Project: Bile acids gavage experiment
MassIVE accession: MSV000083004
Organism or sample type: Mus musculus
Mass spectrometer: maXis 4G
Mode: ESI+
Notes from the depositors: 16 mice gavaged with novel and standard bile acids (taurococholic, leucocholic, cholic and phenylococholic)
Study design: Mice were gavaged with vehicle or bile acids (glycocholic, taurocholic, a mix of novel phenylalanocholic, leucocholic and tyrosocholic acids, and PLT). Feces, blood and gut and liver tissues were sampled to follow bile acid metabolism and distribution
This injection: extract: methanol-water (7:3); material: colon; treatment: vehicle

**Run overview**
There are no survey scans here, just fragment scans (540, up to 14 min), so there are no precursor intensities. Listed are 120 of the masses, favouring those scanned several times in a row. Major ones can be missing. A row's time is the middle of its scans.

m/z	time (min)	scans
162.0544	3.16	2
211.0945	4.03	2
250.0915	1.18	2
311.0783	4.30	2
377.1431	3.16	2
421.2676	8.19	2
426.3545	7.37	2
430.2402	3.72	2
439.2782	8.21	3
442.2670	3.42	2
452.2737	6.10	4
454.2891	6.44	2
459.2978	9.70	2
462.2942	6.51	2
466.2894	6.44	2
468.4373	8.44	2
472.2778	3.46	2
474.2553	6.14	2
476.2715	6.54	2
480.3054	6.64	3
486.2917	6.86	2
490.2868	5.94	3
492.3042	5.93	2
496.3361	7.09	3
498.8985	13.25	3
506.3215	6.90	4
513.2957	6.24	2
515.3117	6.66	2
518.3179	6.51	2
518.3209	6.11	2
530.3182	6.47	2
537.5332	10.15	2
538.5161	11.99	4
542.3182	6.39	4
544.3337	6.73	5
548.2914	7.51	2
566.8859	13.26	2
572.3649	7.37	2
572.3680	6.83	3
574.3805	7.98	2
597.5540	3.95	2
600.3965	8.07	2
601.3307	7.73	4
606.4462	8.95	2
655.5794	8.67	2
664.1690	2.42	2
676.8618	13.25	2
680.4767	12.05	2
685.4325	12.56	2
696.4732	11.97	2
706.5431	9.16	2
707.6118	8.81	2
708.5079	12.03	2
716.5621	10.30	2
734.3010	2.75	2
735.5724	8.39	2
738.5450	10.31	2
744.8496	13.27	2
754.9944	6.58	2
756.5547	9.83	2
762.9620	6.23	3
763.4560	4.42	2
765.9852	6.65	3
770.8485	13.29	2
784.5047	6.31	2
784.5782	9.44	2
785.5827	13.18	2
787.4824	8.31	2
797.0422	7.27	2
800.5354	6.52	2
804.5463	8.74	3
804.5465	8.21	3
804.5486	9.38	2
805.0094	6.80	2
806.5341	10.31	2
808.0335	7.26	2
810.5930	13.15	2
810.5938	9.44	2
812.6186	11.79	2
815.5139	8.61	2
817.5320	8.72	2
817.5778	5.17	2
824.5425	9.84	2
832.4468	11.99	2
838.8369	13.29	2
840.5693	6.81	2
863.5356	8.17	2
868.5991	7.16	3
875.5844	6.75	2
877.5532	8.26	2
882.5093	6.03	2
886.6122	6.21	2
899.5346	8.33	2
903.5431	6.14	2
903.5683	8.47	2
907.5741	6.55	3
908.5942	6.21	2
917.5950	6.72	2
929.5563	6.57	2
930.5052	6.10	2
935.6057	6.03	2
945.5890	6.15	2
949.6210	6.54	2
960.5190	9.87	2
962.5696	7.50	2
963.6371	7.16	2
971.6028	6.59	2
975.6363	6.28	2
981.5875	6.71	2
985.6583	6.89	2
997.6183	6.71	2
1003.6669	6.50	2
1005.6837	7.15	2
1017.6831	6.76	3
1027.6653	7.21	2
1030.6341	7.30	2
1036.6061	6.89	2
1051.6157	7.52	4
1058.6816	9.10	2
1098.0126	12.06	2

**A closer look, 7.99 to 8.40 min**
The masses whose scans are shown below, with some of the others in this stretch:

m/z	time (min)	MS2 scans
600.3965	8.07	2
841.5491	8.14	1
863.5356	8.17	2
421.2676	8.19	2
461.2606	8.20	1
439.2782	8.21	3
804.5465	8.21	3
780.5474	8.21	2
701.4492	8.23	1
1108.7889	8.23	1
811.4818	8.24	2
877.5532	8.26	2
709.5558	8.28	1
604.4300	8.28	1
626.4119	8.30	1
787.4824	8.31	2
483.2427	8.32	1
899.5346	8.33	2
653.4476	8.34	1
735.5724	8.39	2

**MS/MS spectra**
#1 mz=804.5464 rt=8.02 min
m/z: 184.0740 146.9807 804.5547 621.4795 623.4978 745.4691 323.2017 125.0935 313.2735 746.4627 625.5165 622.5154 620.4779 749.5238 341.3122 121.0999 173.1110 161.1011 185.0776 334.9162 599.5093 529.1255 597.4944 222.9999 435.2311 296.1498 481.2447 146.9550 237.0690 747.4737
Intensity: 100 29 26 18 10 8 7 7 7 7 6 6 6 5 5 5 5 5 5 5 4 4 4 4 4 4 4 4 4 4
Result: Ion C46H79NO8P+, likely [M+H]+ of C46H78NO8P; structure open. Class: Glycerophospholipids.
Peak assignments: 804.5547: precursor; 622.5154: C34H73NO6P+ (loss of C12H6O2); 323.2017: C22H27O2+; 313.2735: C19H37O3+; 222.9999: C6H8O7P+

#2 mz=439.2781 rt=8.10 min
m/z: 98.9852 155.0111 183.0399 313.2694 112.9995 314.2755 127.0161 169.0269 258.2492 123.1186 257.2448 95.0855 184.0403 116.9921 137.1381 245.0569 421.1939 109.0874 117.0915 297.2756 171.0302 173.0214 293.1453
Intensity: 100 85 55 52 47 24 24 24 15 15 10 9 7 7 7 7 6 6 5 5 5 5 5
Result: Ion C21H44O7P+, likely [M+H]+ of C21H43O7P; structure open. Class: Glycerophospholipids.
Structure candidates for C21H43O7P [M+H]+, most likely first: 0.07 CCCCCCCCCCCCCCCC(=O)OCC(O)COP(=O)(O)OCC; 0.93 none of these
Peak assignments: 173.0214: C3H10O6P+; 169.0269: C4H10O5P+; 155.0111: C3H8O5P+; 127.0161: C2H8O4P+; 117.0915: C6H13O2+; 112.9995: CH6O4P+; 98.9852: H4O4P+; 95.0855: C7H11+

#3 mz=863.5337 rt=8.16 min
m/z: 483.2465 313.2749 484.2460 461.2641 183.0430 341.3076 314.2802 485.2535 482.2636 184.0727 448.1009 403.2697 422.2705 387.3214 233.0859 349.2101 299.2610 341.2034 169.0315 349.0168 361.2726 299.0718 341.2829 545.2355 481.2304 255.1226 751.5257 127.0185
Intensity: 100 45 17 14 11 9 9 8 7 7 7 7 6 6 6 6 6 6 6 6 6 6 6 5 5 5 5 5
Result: Ion formula probably C46H81NaO11P+. This ion alone may not settle the call.
Peak assignments: 483.2465: C23H41NaO7P+; 481.2304: C23H39NaO7P+; 403.2697: C21H39O7+; 387.3214: C24H44NaO2+; 313.2749: C19H37O3+; 299.0718: C20H11O3+; 255.1226: C13H19O5+

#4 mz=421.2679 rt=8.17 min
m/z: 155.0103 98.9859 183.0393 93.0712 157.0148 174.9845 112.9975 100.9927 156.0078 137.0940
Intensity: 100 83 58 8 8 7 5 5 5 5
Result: Elutes with scan 2, and together they fit one molecule, C21H43O7P, as [M+H]+ there and [M+H-H2O]+ here. That would make the ion C21H42O6P+.

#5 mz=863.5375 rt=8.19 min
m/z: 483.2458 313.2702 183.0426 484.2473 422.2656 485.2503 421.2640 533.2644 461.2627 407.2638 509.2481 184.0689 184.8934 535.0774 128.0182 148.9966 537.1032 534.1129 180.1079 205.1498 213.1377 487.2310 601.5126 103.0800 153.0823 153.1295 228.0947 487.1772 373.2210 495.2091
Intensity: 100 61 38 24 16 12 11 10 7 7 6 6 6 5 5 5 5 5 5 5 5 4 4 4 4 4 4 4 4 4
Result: Ion formula probably C46H81NaO11P+. This ion alone may not settle the call.
Peak assignments: 533.2644: C27H43NaO7P+; 495.2091: C23H37NaO8P+; 483.2458: C23H41NaO7P+; 407.2638: C20H39O8+; 148.9966: C2H7NaO4P+

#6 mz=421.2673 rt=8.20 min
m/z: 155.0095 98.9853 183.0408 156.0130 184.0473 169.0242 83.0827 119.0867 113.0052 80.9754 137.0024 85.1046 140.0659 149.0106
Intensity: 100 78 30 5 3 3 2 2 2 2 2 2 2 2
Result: Comes out with scan 2, and together they fit one molecule, C21H43O7P, as [M+H]+ there and [M+H-H2O]+ here. The ion is then C21H42O6P+.
Peak assignments: 183.0408: C5H12O5P+; 155.0095: C3H8O5P+

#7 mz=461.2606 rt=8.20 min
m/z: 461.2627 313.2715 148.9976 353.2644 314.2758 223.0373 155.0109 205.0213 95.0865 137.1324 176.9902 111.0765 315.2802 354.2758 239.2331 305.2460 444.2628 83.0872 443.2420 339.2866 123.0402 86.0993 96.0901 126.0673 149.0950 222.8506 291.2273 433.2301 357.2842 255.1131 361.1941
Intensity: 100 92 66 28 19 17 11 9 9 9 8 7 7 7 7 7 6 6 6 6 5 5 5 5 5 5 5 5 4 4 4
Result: Appears at about the same time as scan 2, and the two masses fit one molecule, C21H43O7P, as [M+H]+ there and [M+Na]+ here. That would make the ion C21H43NaO7P+.
Peak assignments: 461.2627: precursor; 433.2301: C19H39NaO7P+ (loss of C2H4); 353.2644: C19H38NaO4+ (loss of C2H5O3P); 339.2866: C19H40NaO3+ (loss of C2H3O4P); 255.1131: C11H21NaO3P+; 148.9976: C2H7NaO4P+; 137.1324: C10H17+; 95.0865: C7H11+

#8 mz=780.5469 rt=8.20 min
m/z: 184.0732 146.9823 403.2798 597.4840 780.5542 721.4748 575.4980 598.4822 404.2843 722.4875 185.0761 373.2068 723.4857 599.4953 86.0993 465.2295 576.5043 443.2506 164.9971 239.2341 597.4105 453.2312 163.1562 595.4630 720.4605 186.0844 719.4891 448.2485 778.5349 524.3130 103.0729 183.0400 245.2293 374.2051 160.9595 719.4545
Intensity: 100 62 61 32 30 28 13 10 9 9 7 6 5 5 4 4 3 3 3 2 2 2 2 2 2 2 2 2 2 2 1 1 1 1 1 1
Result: Ion formula probably C42H80NNaO8P+. Class: Glycerophospholipids.
Peak assignments: 780.5542: precursor; 721.4748: C39H71NaO8P+ (loss of C3H9N); 403.2798: C23H40NaO4+; 146.9823: C2H5NaO4P+

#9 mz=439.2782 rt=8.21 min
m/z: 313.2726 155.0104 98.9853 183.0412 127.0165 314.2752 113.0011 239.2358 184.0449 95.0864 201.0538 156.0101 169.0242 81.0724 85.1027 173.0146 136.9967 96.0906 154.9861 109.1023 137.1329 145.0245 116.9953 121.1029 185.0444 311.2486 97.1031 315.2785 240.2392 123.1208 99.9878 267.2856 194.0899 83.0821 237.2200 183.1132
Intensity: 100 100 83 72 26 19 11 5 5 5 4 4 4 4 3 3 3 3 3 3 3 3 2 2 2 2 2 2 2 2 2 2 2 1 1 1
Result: Tentatively CCCCCCCCCCCCCCCC(=O)OCC(O)COP(=O)(O)OCC or a related isomer (C21H43O7P, [M+H]+). Class: Glycerophospholipids.
Peak assignments: 313.2726: C19H37O3+ (loss of C2H7O4P); 239.2358: C16H31O+; 183.0412: C5H12O5P+; 155.0104: C3H8O5P+; 127.0165: C2H8O4P+; 95.0864: C7H11+

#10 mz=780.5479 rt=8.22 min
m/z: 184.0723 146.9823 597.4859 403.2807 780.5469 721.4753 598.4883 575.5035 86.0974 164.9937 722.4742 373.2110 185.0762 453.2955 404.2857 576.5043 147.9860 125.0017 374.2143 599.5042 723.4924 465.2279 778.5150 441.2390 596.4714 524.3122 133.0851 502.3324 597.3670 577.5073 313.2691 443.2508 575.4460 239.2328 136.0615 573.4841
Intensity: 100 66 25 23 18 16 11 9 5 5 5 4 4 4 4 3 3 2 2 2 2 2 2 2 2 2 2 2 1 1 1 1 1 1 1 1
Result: Ion formula probably C42H80NNaO8P+. Class: Glycerophospholipids.
Peak assignments: 780.5469: precursor; 722.4742: C38H70NNaO8P+ (loss of C4H10); 721.4753: C39H71NaO8P+ (loss of C3H9N); 403.2807: C23H40NaO4+; 373.2110: C17H35NaO5P+; 146.9823: C2H5NaO4P+; 86.0974: C5H12N+

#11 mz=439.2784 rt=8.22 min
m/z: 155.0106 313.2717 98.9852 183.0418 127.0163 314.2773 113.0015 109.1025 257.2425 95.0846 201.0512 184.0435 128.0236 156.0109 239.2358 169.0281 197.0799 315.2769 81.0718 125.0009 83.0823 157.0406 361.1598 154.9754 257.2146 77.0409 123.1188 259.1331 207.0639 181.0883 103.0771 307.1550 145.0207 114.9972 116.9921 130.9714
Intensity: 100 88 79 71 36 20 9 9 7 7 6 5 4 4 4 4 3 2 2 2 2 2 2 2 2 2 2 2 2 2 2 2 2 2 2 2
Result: Tentatively CCCCCCCCCCCCCCCC(=O)OCC(O)COP(=O)(O)OCC or a related isomer (C21H43O7P, [M+H]+). Class: Glycerophospholipids.
Peak assignments: 201.0512: C5H14O6P+; 183.0418: C5H12O5P+; 155.0106: C3H8O5P+; 127.0163: C2H8O4P+; 98.9852: H4O4P+; 95.0846: C7H11+

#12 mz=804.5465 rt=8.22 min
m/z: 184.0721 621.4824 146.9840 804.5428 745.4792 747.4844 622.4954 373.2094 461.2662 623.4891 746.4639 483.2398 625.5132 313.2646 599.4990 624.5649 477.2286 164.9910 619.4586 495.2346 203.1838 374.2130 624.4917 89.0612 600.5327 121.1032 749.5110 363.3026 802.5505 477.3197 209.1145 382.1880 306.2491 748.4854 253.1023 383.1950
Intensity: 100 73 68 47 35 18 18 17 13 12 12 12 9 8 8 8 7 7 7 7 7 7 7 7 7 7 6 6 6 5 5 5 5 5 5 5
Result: Probably PC 38:7, C46H78NO8P, as [M+H]+.
Peak assignments: 749.5110: C43H74O8P+ (loss of C3H5N); 747.4844: C42H70NO8P+•; 745.4792: C43H70O8P+ (loss of C3H9N); 483.2398: C24H38NO7P+•; 461.2662: C23H42O7P+; 253.1023: C20H13+; 146.9840: C4H4O4P+

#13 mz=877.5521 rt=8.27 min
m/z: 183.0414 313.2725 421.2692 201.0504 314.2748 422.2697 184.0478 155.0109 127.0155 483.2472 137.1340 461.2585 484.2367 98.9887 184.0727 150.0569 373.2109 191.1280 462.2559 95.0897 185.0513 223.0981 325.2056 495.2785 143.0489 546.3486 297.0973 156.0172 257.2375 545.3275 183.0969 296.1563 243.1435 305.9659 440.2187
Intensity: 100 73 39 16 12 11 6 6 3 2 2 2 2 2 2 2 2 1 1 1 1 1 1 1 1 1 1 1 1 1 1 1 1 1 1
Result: Ion formula probably C42H87O14P2+. This ion alone may not settle the call.
Peak assignments: 421.2692: C21H42O6P+; 313.2725: C19H37O3+; 183.0414: C5H12O5P+; 155.0109: C3H8O5P+

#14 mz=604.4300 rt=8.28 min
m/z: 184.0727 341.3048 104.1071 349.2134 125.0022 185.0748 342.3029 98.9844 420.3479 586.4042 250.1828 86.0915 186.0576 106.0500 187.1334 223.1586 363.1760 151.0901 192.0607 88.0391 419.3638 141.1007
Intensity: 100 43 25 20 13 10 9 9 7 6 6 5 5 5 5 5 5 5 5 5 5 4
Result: LPC 24:2, C32H62NO7P, [M+H]+; lysophosphatidylcholine by its class-specific fragments.
Peak assignments: 420.3479: C26H46NO3+; 419.3638: C24H52O3P+ (loss of C8H11NO4); 349.2134: C17H34O5P+; 341.3048: C21H41O3+; 187.1334: C10H19O3+; 106.0500: C3H8NO3+; 104.1071: C5H14NO+; 98.9844: H4O4P+; 88.0391: C3H6NO2+

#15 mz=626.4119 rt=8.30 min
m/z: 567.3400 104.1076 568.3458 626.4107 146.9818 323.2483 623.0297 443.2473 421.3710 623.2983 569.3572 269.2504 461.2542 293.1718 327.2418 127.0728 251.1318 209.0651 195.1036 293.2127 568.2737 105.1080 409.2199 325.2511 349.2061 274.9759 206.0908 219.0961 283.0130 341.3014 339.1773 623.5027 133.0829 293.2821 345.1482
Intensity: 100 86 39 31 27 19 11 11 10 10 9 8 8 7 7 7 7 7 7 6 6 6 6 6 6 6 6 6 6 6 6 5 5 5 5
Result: Comes out with scan 14, and the two masses fit one molecule, C32H62NO7P, as [M+H]+ there and [M+Na]+ here. Probably LPC 24:2, C32H62NO7P, as [M+Na]+.
Peak assignments: 626.4107: precursor; 569.3572: C29H55NaO7P+ (loss of C3H7N); 567.3400: C29H53NaO7P+ (loss of C3H9N); 345.1482: C16H26O6P+; 293.2821: C18H38NaO+; 293.2127: C18H29O3+; 293.1718: C15H26NaO4+; 206.0908: C6H18NNaO3P+; 146.9818: C2H5NaO4P+; 127.0728: C5H12NaO2+; 104.1076: C5H14NO+

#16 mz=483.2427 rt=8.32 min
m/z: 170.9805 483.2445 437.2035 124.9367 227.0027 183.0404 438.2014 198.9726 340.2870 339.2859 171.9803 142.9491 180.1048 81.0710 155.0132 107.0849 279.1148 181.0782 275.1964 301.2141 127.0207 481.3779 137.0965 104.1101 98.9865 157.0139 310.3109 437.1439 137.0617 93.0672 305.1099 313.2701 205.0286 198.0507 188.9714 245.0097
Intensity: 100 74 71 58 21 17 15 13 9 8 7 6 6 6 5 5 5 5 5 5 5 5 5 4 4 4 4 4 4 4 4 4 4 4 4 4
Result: Precursor loses C2H6O to 437.2035. Small ions: 107.0849 C8H11+.

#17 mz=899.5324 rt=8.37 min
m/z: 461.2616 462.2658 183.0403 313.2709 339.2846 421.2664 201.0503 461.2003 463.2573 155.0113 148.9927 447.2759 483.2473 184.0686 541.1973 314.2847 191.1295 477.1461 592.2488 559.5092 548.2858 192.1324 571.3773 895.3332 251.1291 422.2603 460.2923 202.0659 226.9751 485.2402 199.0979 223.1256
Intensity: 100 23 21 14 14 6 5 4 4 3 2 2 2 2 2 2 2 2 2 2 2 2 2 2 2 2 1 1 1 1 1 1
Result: Tentatively CCCCCCCCCCCCCCCC(=O)OCC(O)COP(=O)(O)OCC or a related isomer (C21H43O7P, [2M+Na]+). This ion alone may not settle the call.

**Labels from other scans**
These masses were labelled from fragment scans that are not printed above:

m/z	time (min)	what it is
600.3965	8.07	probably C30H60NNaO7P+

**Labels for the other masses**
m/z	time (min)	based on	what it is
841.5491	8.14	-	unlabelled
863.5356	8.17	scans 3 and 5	tentatively C46H81NaO11P+
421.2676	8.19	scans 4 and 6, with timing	probably [M+H-H2O]+ of the molecule that gives 439.2782 (tentatively CCCCCCCCCCCCCCCC(=O)OCC(O)COP(=O)(O)OCC or an isomer)
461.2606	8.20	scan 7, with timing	probably [M+Na]+ of the molecule that gives 439.2782 (tentatively CCCCCCCCCCCCCCCC(=O)OCC(O)COP(=O)(O)OCC or an isomer)
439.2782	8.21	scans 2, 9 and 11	tentatively CCCCCCCCCCCCCCCC(=O)OCC(O)COP(=O)(O)OCC or an isomer, C21H43O7P [M+H]+
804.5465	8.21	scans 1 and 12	likely PC 38:7, C46H78NO8P [M+H]+
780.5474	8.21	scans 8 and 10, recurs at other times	tentatively C42H80NNaO8P+ (perhaps background, or a peak's tail)
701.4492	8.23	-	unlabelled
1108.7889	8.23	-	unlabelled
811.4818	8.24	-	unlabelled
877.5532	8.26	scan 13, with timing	probably [2M+H]+ of the molecule that gives 899.5346 (tentatively CCCCCCCCCCCCCCCC(=O)OCC(O)COP(=O)(O)OCC or an isomer)
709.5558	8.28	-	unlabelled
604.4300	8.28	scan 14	LPC 24:2, C32H62NO7P [M+H]+
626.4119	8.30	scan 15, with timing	probably [M+Na]+ of the molecule that gives 604.4300 (LPC 24:2)
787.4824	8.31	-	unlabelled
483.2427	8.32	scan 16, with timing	probably [M+2Na-H]+ of the molecule that gives 899.5346 (tentatively CCCCCCCCCCCCCCCC(=O)OCC(O)COP(=O)(O)OCC or an isomer)
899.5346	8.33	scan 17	tentatively CCCCCCCCCCCCCCCC(=O)OCC(O)COP(=O)(O)OCC or an isomer, C21H43O7P [2M+Na]+
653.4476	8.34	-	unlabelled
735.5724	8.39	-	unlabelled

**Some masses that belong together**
- At 8.21 min, 3 masses probably come from one molecule, tentatively CCCCCCCCCCCCCCCC(=O)OCC(O)COP(=O)(O)OCC or an isomer (C21H43O7P): 439.2782 [M+H]+, 461.2606 [M+Na]+ and 421.2676 [M+H-H2O]+.
- At 8.28 min, 2 masses probably come from one molecule, LPC 24:2 (C32H62NO7P): 604.4300 [M+H]+ and 626.4119 [M+Na]+.
- At 8.33 min, 3 masses probably come from one molecule, tentatively CCCCCCCCCCCCCCCC(=O)OCC(O)COP(=O)(O)OCC or an isomer (C21H43O7P): 899.5346 [2M+Na]+, 483.2427 [M+2Na-H]+ and 877.5532 [2M+H]+.